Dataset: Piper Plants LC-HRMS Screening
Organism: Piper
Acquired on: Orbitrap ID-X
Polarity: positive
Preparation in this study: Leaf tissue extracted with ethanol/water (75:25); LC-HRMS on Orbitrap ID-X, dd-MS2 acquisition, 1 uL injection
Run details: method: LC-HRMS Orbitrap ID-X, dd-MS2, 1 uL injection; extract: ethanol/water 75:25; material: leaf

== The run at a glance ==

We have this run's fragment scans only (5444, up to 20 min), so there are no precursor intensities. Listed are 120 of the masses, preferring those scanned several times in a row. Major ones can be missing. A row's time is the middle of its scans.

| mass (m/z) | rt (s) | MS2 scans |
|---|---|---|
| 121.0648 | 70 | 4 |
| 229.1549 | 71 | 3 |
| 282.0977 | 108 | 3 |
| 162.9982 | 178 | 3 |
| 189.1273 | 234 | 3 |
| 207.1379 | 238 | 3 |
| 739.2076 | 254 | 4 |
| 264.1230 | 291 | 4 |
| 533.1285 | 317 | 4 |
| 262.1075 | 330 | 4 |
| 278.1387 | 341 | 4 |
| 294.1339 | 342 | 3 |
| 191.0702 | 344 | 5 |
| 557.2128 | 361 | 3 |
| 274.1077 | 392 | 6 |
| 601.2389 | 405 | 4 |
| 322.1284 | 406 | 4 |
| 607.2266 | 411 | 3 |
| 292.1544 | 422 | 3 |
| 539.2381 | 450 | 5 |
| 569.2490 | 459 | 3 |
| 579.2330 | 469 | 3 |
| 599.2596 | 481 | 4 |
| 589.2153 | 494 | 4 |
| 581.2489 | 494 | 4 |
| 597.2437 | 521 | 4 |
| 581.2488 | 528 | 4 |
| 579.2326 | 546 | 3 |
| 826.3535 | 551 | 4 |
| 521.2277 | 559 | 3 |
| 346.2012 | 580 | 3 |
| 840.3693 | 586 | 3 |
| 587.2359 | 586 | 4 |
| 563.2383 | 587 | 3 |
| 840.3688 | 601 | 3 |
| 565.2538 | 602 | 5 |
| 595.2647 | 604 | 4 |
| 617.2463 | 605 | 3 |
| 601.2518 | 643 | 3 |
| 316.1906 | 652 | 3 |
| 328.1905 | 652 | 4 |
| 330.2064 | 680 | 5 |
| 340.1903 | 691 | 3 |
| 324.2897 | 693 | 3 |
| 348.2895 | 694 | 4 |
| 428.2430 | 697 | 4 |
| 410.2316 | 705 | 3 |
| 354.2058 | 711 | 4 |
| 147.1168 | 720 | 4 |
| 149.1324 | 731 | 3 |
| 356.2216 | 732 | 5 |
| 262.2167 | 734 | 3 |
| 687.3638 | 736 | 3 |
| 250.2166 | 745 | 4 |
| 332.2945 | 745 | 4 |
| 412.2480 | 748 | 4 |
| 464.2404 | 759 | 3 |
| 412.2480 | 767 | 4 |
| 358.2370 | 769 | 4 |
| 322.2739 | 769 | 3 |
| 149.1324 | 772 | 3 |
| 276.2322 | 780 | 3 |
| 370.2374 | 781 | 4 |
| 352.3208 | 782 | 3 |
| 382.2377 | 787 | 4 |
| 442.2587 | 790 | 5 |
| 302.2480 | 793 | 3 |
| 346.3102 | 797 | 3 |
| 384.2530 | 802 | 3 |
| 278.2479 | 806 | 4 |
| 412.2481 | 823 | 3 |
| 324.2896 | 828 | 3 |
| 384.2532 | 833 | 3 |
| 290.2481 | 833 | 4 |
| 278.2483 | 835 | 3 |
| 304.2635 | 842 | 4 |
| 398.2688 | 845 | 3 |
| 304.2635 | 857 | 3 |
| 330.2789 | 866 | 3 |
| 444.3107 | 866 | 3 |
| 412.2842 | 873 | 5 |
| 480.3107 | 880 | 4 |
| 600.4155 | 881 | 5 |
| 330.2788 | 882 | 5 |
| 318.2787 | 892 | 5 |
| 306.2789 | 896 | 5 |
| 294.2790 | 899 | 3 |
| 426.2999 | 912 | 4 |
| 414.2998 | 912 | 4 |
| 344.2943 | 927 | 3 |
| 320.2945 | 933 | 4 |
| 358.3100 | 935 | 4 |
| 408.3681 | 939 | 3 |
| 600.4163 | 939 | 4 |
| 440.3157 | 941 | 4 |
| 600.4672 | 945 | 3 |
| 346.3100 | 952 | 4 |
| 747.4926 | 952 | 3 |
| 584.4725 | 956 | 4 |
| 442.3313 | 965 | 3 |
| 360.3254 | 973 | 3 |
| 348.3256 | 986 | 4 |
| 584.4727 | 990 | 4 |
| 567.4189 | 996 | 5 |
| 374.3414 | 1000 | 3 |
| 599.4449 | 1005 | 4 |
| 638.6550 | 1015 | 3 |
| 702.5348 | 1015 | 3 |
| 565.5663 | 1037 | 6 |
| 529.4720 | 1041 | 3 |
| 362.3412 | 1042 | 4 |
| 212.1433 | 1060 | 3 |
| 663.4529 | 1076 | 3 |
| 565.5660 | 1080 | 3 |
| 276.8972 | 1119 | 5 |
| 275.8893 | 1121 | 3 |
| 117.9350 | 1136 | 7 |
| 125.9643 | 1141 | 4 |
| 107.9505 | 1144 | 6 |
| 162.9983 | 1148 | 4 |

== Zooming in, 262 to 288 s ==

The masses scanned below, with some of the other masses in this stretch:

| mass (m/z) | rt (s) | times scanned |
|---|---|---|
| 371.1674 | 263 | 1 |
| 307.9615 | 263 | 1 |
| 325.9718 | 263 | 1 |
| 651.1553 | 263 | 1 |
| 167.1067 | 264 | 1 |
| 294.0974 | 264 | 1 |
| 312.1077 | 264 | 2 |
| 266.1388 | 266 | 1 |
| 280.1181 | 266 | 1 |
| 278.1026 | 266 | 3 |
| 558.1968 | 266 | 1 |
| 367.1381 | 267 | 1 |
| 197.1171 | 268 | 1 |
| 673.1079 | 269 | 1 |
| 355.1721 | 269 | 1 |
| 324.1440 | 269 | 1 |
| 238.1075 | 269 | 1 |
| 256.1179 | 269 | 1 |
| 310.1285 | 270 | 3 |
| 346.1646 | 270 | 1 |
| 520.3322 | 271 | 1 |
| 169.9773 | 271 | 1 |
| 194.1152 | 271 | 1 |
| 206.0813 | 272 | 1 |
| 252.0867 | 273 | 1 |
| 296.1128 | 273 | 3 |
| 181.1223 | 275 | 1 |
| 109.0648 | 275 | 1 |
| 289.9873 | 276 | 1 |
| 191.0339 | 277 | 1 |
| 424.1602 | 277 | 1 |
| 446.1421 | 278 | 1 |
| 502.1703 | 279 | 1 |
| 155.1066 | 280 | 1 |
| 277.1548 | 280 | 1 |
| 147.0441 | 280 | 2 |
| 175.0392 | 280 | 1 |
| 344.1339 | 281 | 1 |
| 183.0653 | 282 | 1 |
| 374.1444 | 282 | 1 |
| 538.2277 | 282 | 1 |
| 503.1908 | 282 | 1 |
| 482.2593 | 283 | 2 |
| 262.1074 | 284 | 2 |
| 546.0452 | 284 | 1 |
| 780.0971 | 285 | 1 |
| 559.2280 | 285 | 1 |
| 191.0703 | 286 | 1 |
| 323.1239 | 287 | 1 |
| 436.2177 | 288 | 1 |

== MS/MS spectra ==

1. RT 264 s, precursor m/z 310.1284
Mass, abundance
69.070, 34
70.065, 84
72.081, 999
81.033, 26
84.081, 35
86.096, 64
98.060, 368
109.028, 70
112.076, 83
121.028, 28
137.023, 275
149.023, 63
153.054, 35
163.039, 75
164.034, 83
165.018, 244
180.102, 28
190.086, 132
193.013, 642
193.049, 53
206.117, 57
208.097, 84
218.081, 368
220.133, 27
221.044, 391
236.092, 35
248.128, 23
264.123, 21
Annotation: C15H20NO6+; most likely C15H19NO6 as [M+H]+. No structure assigned.
Peak formulas, by exact mass: 70.065 = C4H8N+; 72.081 = C4H10N+; 86.096 = C5H12N+; 98.060 = C5H8NO+; 109.028 = C6H5O2+; 112.076 = C6H10NO+; 137.023 = C7H5O3+; 149.023 = C8H5O3+; 163.039 = C9H7O3+; 164.034 = C8H6NO3+; 165.018 = C8H5O4+; 190.086 = C11H12NO2+; 193.013 = C9H5O5+; 193.049 = C10H9O4+; 206.117 = C12H16NO2+; 208.097 = C11H14NO3+; 218.081 = C12H12NO3+; 221.044 = C11H9O5+

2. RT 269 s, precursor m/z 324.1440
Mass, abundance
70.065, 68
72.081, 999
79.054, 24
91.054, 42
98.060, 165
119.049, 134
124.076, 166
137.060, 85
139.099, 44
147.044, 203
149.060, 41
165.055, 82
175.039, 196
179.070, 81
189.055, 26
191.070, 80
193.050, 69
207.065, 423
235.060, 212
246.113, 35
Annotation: The ion is C16H22NO6+.
Peak formulas, by exact mass: 70.065 = C4H8N+; 72.081 = C4H10N+; 91.054 = C7H7+; 98.060 = C5H8NO+; 119.049 = C8H7O+; 124.076 = C7H10NO+; 137.060 = C8H9O2+; 147.044 = C9H7O2+; 149.060 = C9H9O2+; 165.055 = C9H9O3+; 175.039 = C10H7O3+; 179.070 = C10H11O3+; 191.070 = C11H11O3+; 193.050 = C10H9O4+; 207.065 = C11H11O4+; 235.060 = C12H11O5+

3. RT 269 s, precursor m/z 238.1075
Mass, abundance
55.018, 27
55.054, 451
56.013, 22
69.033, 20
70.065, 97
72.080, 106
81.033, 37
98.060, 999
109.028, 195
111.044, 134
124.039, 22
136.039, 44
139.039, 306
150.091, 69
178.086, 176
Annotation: C12H16NO4+; most likely C12H15NO4 as [M+H]+. No structure assigned.
Peak formulas, by exact mass: 55.054 = C4H7+; 70.065 = C4H8N+; 72.080 = C4H10N+; 98.060 = C5H8NO+; 109.028 = C6H5O2+; 111.044 = C6H7O2+; 136.039 = C7H6NO2+; 139.039 = C7H7O3+; 150.091 = C9H12NO+; 178.086 = C10H12NO2+

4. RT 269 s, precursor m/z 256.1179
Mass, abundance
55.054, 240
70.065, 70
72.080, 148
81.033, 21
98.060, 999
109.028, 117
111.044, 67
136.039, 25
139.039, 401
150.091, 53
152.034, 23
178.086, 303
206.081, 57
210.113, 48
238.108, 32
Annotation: C12H18NO5+; most likely C12H17NO5 as [M+H]+. No structure assigned.
Peak formulas, by exact mass: 55.054 = C4H7+; 70.065 = C4H8N+; 72.080 = C4H10N+; 98.060 = C5H8NO+; 109.028 = C6H5O2+; 111.044 = C6H7O2+; 139.039 = C7H7O3+; 150.091 = C9H12NO+; 178.086 = C10H12NO2+; 206.081 = C11H12NO3+; 210.113 = C11H16NO3+

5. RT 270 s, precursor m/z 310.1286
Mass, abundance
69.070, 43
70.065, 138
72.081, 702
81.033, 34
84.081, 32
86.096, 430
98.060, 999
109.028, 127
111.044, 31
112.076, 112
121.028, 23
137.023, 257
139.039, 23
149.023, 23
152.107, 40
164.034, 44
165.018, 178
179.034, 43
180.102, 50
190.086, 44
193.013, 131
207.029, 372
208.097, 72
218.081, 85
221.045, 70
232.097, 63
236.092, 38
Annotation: C15H20NO6+; most likely C15H19NO6 as [M+H]+. No structure assigned.
Peak formulas, by exact mass: 69.070 = C5H9+; 70.065 = C4H8N+; 72.081 = C4H10N+; 86.096 = C5H12N+; 98.060 = C5H8NO+; 109.028 = C6H5O2+; 112.076 = C6H10NO+; 137.023 = C7H5O3+; 164.034 = C8H6NO3+; 165.018 = C8H5O4+; 179.034 = C9H7O4+; 180.102 = C10H14NO2+; 190.086 = C11H12NO2+; 193.013 = C9H5O5+; 207.029 = C10H7O5+; 208.097 = C11H14NO3+; 218.081 = C12H12NO3+; 221.045 = C11H9O5+; 232.097 = C13H14NO3+

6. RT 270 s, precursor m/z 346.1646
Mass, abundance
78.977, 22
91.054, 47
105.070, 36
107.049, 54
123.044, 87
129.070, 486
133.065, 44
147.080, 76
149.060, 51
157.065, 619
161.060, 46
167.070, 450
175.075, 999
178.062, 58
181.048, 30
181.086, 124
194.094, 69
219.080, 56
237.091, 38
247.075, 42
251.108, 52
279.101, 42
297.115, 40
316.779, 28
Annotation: C19H24NO5+; most likely C19H20O5 as [M+NH4]+. No structure assigned.
Peak formulas, by exact mass: 91.054 = C7H7+; 107.049 = C7H7O+; 123.044 = C7H7O2+; 129.070 = C10H9+; 133.065 = C9H9O+; 147.080 = C10H11O+; 149.060 = C9H9O2+; 157.065 = C11H9O+; 161.060 = C10H9O2+; 167.070 = C9H11O3+; 175.075 = C11H11O2+; 181.086 = C10H13O3+; 219.080 = C16H11O+; 247.075 = C17H11O2+; 279.101 = C18H15O3+

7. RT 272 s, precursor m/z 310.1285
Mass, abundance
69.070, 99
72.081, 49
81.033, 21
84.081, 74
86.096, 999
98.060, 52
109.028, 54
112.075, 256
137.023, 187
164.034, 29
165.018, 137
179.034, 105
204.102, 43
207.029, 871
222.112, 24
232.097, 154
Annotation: C15H20NO6+; most likely C15H19NO6 as [M+H]+. No structure assigned.
Peak formulas, by exact mass: 69.070 = C5H9+; 72.081 = C4H10N+; 84.081 = C5H10N+; 86.096 = C5H12N+; 98.060 = C5H8NO+; 109.028 = C6H5O2+; 112.075 = C6H10NO+; 137.023 = C7H5O3+; 165.018 = C8H5O4+; 179.034 = C9H7O4+; 204.102 = C12H14NO2+; 207.029 = C10H7O5+; 232.097 = C13H14NO3+

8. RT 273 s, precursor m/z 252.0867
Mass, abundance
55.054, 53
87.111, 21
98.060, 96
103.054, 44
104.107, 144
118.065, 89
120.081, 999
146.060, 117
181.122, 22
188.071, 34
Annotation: C12H14NO5+; most likely C12H13NO5 as [M+H]+. No structure assigned.
Structure candidates for C12H13NO5 [M+H]+, most likely first: n-carboxyacetyl-d-phenylalanine, O=C(O)CC(=O)NC(Cc1ccccc1)C(=O)O (51%); other (49%)
Peak formulas, by exact mass: 55.054 = C4H7+; 98.060 = C5H8NO+; 103.054 = C8H7+; 118.065 = C8H8N+; 120.081 = C8H10N+; 146.060 = C9H8NO+

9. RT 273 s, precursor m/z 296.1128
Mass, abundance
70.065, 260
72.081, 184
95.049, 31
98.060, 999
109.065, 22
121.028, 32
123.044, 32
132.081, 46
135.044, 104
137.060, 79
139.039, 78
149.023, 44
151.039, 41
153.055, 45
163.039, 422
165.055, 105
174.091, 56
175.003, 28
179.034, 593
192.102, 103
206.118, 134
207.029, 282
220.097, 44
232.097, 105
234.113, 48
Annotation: C14H18NO6+; most likely C14H17NO6 as [M+H]+. No structure assigned.
Peak formulas, by exact mass: 70.065 = C4H8N+; 72.081 = C4H10N+; 98.060 = C5H8NO+; 132.081 = C9H10N+; 135.044 = C8H7O2+; 137.060 = C8H9O2+; 139.039 = C7H7O3+; 149.023 = C8H5O3+; 151.039 = C8H7O3+; 153.055 = C8H9O3+; 163.039 = C9H7O3+; 165.055 = C9H9O3+; 174.091 = C11H12NO+; 179.034 = C9H7O4+; 192.102 = C11H14NO2+; 206.118 = C12H16NO2+; 207.029 = C10H7O5+; 220.097 = C12H14NO3+; 232.097 = C13H14NO3+; 234.113 = C13H16NO3+

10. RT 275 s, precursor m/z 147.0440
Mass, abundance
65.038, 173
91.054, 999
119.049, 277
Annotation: The ion is C9H7O2+.
Peak formulas, by exact mass: 65.038 = C5H5+; 91.054 = C7H7+; 119.049 = C8H7O+

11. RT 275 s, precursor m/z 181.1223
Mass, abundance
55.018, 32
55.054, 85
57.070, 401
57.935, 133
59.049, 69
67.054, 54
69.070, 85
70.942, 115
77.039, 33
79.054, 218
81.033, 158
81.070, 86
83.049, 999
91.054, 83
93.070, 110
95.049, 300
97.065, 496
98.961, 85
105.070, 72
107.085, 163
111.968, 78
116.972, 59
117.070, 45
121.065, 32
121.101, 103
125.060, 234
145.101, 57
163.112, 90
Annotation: C11H17O2+; most likely C11H16O2 as [M+H]+. No structure assigned.
Peak formulas, by exact mass: 55.054 = C4H7+; 57.070 = C4H9+; 59.049 = C3H7O+; 67.054 = C5H7+; 69.070 = C5H9+; 79.054 = C6H7+; 81.033 = C5H5O+; 81.070 = C6H9+; 83.049 = C5H7O+; 91.054 = C7H7+; 93.070 = C7H9+; 95.049 = C6H7O+; 97.065 = C6H9O+; 105.070 = C8H9+; 107.085 = C8H11+; 117.070 = C9H9+; 121.101 = C9H13+; 125.060 = C7H9O2+; 145.101 = C11H13+; 163.112 = C11H15O+

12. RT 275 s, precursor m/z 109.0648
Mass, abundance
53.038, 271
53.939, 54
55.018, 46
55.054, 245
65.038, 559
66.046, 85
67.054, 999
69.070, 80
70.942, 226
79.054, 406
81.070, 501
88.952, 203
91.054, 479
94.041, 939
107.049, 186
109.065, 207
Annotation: C7H9O+; most likely C7H8O as [M+H]+. No structure assigned.
Peak formulas, by exact mass: 53.038 = C4H5+; 55.018 = C3H3O+; 55.054 = C4H7+; 65.038 = C5H5+; 67.054 = C5H7+; 79.054 = C6H7+; 81.070 = C6H9+; 91.054 = C7H7+; 94.041 = C6H6O+•; 109.065 = precursor

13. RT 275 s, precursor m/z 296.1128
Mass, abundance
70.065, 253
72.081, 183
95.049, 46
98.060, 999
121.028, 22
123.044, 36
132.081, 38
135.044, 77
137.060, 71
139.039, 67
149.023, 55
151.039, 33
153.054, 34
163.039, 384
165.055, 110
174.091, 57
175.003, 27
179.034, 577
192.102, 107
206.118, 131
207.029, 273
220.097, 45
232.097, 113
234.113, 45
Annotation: C14H18NO6+; most likely C14H17NO6 as [M+H]+. No structure assigned.
Peak formulas, by exact mass: 70.065 = C4H8N+; 72.081 = C4H10N+; 95.049 = C6H7O+; 98.060 = C5H8NO+; 135.044 = C8H7O2+; 137.060 = C8H9O2+; 139.039 = C7H7O3+; 149.023 = C8H5O3+; 163.039 = C9H7O3+; 165.055 = C9H9O3+; 174.091 = C11H12NO+; 179.034 = C9H7O4+; 192.102 = C11H14NO2+; 206.118 = C12H16NO2+; 207.029 = C10H7O5+; 220.097 = C12H14NO3+; 232.097 = C13H14NO3+; 234.113 = C13H16NO3+

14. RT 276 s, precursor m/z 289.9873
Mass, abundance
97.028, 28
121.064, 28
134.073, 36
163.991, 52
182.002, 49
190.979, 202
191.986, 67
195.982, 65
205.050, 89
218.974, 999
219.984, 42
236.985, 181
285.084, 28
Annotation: Reads as inorganic or metal-containing ion.

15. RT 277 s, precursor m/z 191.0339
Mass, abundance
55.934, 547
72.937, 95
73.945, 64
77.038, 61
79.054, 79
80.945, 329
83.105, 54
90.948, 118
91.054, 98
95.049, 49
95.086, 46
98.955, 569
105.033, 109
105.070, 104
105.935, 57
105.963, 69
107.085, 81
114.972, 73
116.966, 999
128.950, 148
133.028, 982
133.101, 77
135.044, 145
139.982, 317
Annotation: C10H7O4+; most likely C10H6O4 as [M+H]+. No structure assigned. Much of the strong signal is not assigned to this ion.

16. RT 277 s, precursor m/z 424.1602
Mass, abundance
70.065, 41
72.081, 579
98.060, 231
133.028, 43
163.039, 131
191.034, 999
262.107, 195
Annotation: The ion is C20H26NO9+.
Peak formulas, by exact mass: 70.065 = C4H8N+; 72.081 = C4H10N+; 98.060 = C5H8NO+; 133.028 = C8H5O2+; 163.039 = C9H7O3+; 191.034 = C10H7O4+; 262.107 = C14H16NO4+

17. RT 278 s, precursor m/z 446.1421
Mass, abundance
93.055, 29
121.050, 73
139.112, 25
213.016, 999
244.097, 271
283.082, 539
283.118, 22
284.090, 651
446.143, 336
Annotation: C20H25NNaO9+; most likely C20H25NO9 as [M+Na]+. No structure assigned. Another ion of the same compound would help confirm this.
Peak formulas, by exact mass: 121.050 = C4H9O4+; 213.016 = C10H6NaO4+; 244.097 = C14H14NO3+; 284.090 = C14H15NNaO4+; 446.143 = precursor

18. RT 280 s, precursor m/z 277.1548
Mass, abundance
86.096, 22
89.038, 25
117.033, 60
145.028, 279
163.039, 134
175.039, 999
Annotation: C15H21N2O3+; most likely C15H20N2O3 as [M+H]+. No structure assigned. Likely class: Cinnamic acids and derivatives.
Structure candidates for C15H20N2O3 [M+H]+, most likely first: NCCCCCNC(=O)C=Cc1ccc2c(c1)OCO2 (in silico) (17%); other (83%)
Peak formulas, by exact mass: 117.033 = C8H5O+; 145.028 = C9H5O2+; 163.039 = C9H7O3+; 175.039 = C10H7O3+

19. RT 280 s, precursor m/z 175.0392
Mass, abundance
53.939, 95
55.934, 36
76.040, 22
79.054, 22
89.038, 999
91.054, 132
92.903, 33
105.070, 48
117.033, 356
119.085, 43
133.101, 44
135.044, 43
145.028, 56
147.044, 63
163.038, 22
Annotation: The ion is C10H7O3+.
Peak formulas, by exact mass: 89.038 = C7H5+; 91.054 = C7H7+; 117.033 = C8H5O+; 145.028 = C9H5O2+; 147.044 = C9H7O2+

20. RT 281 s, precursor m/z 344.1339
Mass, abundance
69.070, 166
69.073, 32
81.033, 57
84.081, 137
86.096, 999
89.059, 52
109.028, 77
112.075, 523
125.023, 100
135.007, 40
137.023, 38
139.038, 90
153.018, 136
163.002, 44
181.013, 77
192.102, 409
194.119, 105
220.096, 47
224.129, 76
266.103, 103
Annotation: Tentative composition C15H22NO8+.
Peak formulas, by exact mass: 69.070 = C5H9+; 81.033 = C5H5O+; 84.081 = C5H10N+; 86.096 = C5H12N+; 89.059 = C4H9O2+; 109.028 = C6H5O2+; 112.075 = C6H10NO+; 125.023 = C6H5O3+; 139.038 = C7H7O3+; 153.018 = C7H5O4+; 181.013 = C8H5O5+; 192.102 = C11H14NO2+; 220.096 = C12H14NO3+; 224.129 = C12H18NO3+

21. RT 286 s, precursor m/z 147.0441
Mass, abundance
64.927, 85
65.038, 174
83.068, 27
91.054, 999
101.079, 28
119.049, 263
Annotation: The ion is C9H7O2+. May be an in-source fragment.
Peak formulas, by exact mass: 65.038 = C5H5+; 91.054 = C7H7+; 119.049 = C8H7O+

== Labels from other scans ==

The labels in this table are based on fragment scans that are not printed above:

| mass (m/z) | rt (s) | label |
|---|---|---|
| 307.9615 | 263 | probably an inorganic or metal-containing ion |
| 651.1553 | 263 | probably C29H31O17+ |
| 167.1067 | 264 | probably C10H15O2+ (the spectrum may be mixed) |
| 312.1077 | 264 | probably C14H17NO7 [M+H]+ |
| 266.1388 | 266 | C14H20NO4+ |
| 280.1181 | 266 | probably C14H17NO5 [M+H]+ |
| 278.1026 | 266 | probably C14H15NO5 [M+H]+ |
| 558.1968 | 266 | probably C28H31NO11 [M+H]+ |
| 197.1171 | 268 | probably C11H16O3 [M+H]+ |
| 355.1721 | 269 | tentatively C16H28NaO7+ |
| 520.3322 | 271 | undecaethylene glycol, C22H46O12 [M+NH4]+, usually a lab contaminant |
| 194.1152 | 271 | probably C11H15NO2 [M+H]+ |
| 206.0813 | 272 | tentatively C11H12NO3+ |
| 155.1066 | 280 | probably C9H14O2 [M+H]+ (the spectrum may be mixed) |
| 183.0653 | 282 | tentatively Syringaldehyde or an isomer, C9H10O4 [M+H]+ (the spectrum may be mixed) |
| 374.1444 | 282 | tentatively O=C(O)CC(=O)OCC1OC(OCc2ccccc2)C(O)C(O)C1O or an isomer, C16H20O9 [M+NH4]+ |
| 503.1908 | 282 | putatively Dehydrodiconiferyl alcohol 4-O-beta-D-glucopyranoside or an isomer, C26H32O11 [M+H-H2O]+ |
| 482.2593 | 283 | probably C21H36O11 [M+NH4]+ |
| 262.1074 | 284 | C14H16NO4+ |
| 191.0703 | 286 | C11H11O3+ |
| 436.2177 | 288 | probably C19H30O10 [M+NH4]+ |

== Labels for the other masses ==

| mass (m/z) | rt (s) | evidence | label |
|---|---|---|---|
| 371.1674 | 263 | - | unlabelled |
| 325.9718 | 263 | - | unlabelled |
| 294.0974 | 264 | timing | probably [M+H-H2O]+ of the molecule that gives 312.1077 (C14H17NO7) |
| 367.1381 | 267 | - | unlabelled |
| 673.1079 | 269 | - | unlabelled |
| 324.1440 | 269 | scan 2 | C16H22NO6+ |
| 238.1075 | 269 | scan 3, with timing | probably [M+H-H2O]+ of the molecule that gives 256.1179 (C12H17NO5) |
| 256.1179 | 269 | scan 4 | probably C12H17NO5 [M+H]+ |
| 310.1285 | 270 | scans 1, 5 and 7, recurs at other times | probably C15H19NO6 [M+H]+ (perhaps background, or a peak's tail) |
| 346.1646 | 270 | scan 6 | probably C19H20O5 [M+NH4]+ |
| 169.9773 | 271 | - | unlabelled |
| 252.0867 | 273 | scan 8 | probably C12H13NO5 [M+H]+ |
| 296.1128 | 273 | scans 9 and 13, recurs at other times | probably C14H17NO6 [M+H]+ (perhaps background, or a peak's tail) |
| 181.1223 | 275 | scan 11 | probably C11H16O2 [M+H]+ |
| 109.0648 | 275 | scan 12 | probably C7H8O [M+H]+ |
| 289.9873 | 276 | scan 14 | probably an inorganic or metal-containing ion |
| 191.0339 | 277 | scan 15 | probably C10H6O4 [M+H]+ (the spectrum may be mixed) |
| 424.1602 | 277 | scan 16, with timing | probably [M+H]+ of the molecule that gives 446.1421 (C20H25NO9) |
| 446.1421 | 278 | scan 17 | probably C20H25NO9 [M+Na]+ |
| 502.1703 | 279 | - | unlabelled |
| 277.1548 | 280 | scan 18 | probably C15H20N2O3 [M+H]+ |
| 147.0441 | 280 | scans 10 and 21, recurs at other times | C9H7O2+ (perhaps background, or a peak's tail) |
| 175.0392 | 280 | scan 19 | C10H7O3+ |
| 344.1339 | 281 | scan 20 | tentatively C15H22NO8+ |
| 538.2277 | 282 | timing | probably [M+NH4]+ of the molecule that gives 503.1908 (C26H32O11) |
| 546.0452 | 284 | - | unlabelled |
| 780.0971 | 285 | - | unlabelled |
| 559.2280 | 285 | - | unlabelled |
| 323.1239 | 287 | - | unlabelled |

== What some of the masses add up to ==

- At 264 s, 2 masses probably come from one molecule, C14H17NO7: 312.1077 [M+H]+ and 294.0974 [M+H-H2O]+.
- At 269 s, 2 masses probably come from one molecule, C12H17NO5: 256.1179 [M+H]+ and 238.1075 [M+H-H2O]+.
- At 278 s, 2 masses probably come from one molecule, C20H25NO9: 446.1421 [M+Na]+ and 424.1602 [M+H]+.
- At 282 s, 2 masses probably come from one molecule, putatively Dehydrodiconiferyl alcohol 4-O-beta-D-glucopyranoside or an isomer (C26H32O11): 503.1908 [M+H-H2O]+ and 538.2277 [M+NH4]+.